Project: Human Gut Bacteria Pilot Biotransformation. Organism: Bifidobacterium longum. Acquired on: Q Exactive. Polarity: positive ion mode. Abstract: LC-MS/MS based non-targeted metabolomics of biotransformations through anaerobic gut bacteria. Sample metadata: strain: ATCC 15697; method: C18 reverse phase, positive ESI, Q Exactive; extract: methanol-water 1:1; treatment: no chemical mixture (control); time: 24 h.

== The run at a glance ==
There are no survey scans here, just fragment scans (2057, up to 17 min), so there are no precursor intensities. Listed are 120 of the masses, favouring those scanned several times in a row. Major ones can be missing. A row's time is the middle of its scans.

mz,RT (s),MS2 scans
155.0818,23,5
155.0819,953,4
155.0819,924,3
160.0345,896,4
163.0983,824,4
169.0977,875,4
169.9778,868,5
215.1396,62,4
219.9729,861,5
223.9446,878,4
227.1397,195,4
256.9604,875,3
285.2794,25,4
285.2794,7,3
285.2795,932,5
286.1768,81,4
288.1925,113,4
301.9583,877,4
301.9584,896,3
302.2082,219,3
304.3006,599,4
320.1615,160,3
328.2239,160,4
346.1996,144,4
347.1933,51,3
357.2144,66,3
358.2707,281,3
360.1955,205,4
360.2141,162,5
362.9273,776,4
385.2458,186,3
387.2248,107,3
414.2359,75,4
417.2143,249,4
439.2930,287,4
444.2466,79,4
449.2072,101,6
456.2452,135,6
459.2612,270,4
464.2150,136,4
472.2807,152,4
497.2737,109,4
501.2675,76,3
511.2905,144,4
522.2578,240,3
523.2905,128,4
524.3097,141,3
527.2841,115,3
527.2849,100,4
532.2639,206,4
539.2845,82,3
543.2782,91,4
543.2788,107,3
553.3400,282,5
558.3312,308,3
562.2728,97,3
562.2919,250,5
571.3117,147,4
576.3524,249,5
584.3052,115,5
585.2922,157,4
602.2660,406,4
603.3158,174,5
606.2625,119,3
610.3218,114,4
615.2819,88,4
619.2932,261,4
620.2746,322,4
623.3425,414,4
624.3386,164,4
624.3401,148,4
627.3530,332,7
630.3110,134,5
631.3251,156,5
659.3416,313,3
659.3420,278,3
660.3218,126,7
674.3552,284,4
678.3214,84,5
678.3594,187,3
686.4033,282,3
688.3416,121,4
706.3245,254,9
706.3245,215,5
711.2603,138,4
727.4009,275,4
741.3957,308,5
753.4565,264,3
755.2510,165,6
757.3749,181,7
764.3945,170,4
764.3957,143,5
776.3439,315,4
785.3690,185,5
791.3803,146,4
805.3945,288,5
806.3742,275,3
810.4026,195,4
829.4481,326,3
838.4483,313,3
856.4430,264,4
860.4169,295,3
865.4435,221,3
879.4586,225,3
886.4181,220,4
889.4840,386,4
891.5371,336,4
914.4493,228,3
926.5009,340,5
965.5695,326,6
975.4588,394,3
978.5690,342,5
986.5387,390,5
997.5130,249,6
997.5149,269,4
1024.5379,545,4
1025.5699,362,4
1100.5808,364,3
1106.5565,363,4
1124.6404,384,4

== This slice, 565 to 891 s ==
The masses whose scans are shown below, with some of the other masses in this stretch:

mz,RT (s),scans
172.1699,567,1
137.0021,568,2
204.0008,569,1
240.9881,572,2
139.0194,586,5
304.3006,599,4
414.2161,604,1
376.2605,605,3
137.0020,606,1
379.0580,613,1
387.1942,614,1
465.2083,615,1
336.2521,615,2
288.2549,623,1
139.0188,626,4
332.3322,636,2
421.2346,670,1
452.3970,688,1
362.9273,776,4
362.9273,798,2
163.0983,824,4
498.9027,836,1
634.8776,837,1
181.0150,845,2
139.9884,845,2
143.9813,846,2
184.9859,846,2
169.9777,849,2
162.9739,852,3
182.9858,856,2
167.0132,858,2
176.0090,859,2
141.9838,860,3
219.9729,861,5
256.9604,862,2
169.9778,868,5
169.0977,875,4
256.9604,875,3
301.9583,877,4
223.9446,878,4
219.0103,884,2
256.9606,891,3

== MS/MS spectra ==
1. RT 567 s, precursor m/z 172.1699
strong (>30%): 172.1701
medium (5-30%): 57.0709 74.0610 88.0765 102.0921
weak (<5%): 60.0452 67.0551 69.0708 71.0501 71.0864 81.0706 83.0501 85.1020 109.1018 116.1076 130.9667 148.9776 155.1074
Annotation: [M+H]+ of C10H21NO, probably Decanamide, CCCCCCCCCC(N)=O. Estimated probability 0.72.
Candidates for C10H21NO [M+H]+, with the chance of each:
Decanamide, CCCCCCCCCC(N)=O: 0.72
other: 0.28
Fragment ions:
172.1701: C10H22NO+ precursor
116.1076: C6H14NO+ (piece *CCCCCC(N)=O)
109.1018: C8H13+
102.0921: C5H12NO+ (piece *CCCCC(N)=O)
88.0765: C4H10NO+ (piece *CCCC(N)=O)
85.1020: C6H13+ (piece *CCCCCC)
83.0501: C5H7O+
81.0706: C6H9+
74.0610: C3H8NO+ (loss of C7H14)
71.0864: C5H11+ (piece *CCCCC)
71.0501: C4H7O+
69.0708: C5H9+
67.0551: C5H7+
60.0452: C2H6NO+
57.0709: C4H9+ (piece *CCCC)

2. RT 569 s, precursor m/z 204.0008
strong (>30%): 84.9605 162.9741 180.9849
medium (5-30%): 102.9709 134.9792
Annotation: Reads as inorganic or metal-containing ion. Estimated probability 0.80.

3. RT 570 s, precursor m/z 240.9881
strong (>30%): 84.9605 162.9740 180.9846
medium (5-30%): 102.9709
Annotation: Reads as inorganic or metal-containing ion. Estimated probability 0.80.

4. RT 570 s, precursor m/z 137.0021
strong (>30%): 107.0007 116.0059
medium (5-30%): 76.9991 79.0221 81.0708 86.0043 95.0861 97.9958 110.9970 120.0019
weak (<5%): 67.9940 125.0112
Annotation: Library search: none. No confident formula.

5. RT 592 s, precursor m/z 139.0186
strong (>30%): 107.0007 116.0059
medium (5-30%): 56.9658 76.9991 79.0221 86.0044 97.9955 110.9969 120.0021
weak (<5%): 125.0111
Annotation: Probably not a sample metabolite as such: calcium adduct ion, CaC4H7N2O+. This scan alone may not settle the call. Estimated probability 0.91.

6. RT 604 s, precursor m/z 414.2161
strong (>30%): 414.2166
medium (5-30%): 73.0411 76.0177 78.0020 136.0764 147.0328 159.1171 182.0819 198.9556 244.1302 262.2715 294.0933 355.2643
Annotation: Tentatively CC(C)(C)C(=O)Nc1cc(NC(=O)C(C)(C)C)cc(NC(=O)C(C)(C)C)c1 (C21H33N3O3, [M+K]+). Another ion of the same compound would help confirm this. Estimated probability 0.60.
Fragment ions:
414.2166: C21H33KN3O3+ precursor
182.0819: C9H12NO3+
159.1171: C12H15+
147.0328: C6H8KN2+
136.0764: C8H10NO+

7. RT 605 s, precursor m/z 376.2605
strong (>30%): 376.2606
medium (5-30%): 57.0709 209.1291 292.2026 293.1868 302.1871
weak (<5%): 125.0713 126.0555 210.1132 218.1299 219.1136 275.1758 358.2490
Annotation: Appears at about the same time as scan 6, and the two masses fit one molecule, C21H33N3O3, as [M+K]+ there and [M+H]+ here. [M+H]+ of C21H33N3O3, probably CC(C)(C)C(=O)Nc1cc(NC(=O)C(C)(C)C)cc(NC(=O)C(C)(C)C)c1. Estimated probability 0.75.
Candidates for C21H33N3O3 [M+H]+, with the chance of each:
CC(C)(C)C(=O)Nc1cc(NC(=O)C(C)(C)C)cc(NC(=O)C(C)(C)C)c1: 0.75
other: 0.25
Fragment ions:
376.2606: C21H34N3O3+ precursor
358.2490: C21H32N3O2+ (loss of H2O)
302.1871: C17H24N3O2+ (loss of C4H10O)
293.1868: C16H25N2O3+ (loss of C5H9N)
292.2026: C16H26N3O2+ (piece *Nc1cc(NC(=O)C(C)(C)C)cc(NC(=O)C(C)(C)C)c1)
275.1758: C16H23N2O2+ (piece *c1cc(NC(=O)C(C)(C)C)cc(NC(=O)C(C)(C)C)c1)
219.1136: C12H15N2O2+
218.1299: C12H16N3O+
210.1132: C11H16NO3+
209.1291: C11H17N2O2+
126.0555: C6H8NO2+
125.0713: C6H9N2O+
57.0709: C4H9+ (piece *C(C)(C)C)

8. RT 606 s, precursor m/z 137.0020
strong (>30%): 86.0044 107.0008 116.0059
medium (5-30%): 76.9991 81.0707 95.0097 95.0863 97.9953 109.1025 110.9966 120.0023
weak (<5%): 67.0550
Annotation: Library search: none. No confident formula.

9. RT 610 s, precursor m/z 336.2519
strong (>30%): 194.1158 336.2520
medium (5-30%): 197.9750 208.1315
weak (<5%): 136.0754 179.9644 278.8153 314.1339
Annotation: Composition C18H35NNaO3+; not identified further. This scan alone may not settle the call. Estimated probability 0.90.
Candidates for C18H35NO3 [M+Na]+, with the chance of each:
N-palmitoylglycine, CCCCCCCCCCCCCCCC(=O)NCC(=O)O: 0.22
9-(nonanoylamino)nonanoic Acid, CCCCCCCCC(=O)NCCCCCCCCC(=O)O: 0.03
other: 0.75
Fragment ions:
336.2520: C18H35NNaO3+ precursor
208.1315: C10H19NNaO2+
194.1158: C9H17NNaO2+
136.0754: C8H10NO+

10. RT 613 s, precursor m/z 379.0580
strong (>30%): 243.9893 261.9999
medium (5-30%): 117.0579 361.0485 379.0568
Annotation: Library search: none. Formula candidates: C11H17N4O7P2+, score 0.38; C14H16N2NaO7S+, score 0.09. Neutral losses: H2O to 361.0485.

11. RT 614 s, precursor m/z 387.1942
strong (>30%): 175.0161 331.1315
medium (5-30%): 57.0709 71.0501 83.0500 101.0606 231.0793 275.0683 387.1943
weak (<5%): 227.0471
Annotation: Tentative composition C21H27N2O5+. Estimated probability 0.75.
Fragment ions:
387.1943: C21H27N2O5+ precursor
331.1315: C17H19N2O5+ (loss of C4H8)
275.0683: C13H11N2O5+
101.0606: C5H9O2+
83.0500: C5H7O+
71.0501: C4H7O+
57.0709: C4H9+

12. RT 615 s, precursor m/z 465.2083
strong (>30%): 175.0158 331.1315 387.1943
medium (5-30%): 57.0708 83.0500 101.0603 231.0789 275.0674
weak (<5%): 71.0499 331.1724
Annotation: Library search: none. No confident formula. Small ions: 101.0603 C5H9O2+, 83.0500 C5H7O+.

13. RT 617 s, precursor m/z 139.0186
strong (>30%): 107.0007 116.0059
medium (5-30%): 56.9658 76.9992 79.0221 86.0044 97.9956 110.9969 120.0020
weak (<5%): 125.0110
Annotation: Probably not a sample metabolite as such: calcium adduct ion, CaC4H7N2O+. This scan alone may not settle the call. Estimated probability 0.91.

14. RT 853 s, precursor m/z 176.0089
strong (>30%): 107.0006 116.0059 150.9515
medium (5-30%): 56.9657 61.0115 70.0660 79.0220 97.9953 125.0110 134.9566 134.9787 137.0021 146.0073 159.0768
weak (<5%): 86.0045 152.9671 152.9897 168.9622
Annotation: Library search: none. No confident formula.

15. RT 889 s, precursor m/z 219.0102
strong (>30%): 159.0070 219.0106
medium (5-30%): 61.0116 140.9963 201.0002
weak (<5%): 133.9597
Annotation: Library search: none. Formula candidates: C6H8ClN4OS+, score 0.13. Neutral losses: H2O to 201.0002.

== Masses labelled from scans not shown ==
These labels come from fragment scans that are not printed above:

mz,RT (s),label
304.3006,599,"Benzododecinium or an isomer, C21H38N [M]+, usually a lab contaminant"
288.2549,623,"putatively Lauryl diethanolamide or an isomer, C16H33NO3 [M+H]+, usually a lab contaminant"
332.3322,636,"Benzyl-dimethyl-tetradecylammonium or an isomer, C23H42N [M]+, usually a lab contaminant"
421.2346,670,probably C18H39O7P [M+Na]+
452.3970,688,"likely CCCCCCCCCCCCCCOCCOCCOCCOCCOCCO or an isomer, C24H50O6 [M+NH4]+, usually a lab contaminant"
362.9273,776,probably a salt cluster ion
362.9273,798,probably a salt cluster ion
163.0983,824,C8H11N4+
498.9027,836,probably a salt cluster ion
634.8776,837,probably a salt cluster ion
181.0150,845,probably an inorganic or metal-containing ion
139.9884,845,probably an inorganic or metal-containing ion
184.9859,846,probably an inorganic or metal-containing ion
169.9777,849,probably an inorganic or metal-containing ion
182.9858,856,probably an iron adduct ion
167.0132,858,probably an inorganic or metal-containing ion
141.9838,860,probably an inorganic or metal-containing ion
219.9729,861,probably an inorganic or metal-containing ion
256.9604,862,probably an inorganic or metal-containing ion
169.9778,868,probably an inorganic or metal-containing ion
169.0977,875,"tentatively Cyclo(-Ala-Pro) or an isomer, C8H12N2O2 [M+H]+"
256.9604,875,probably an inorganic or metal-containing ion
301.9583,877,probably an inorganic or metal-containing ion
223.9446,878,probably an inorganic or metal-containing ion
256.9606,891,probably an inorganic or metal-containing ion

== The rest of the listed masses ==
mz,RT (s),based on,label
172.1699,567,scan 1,"likely Decanamide, C10H21NO [M+H]+"
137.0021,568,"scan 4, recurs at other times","unknown (perhaps background, or a peak's tail)"
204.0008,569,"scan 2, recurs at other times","probably an inorganic or metal-containing ion (perhaps background, or a peak's tail)"
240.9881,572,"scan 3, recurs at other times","probably an inorganic or metal-containing ion (perhaps background, or a peak's tail)"
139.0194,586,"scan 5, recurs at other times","probably a calcium adduct ion (perhaps background, or a peak's tail)"
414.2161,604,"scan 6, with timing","probably [M+K]+ of the molecule that gives 376.2605 (C21H33N3O3), usually a lab contaminant"
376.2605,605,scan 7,"likely CC(C)(C)C(=O)Nc1cc(NC(=O)C(C)(C)C)cc(NC(=O)C(C)(C)C)c1, C21H33N3O3 [M+H]+, usually a lab contaminant"
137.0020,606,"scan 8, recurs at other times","unknown (perhaps background, or a peak's tail)"
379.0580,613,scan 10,unknown
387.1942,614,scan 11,tentatively C21H27N2O5+
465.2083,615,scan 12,unknown
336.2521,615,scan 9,probably C18H35NNaO3+
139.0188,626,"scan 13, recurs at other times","probably a calcium adduct ion (perhaps background, or a peak's tail)"
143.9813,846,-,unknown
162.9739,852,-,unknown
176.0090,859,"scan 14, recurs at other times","unknown (perhaps background, or a peak's tail)"
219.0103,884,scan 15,unknown

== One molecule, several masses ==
- At 605 s, 2 masses probably come from one molecule, likely CC(C)(C)C(=O)Nc1cc(NC(=O)C(C)(C)C)cc(NC(=O)C(C)(C)C)c1 (C21H33N3O3), usually a lab contaminant: 376.2605 [M+H]+ and 414.2161 [M+K]+.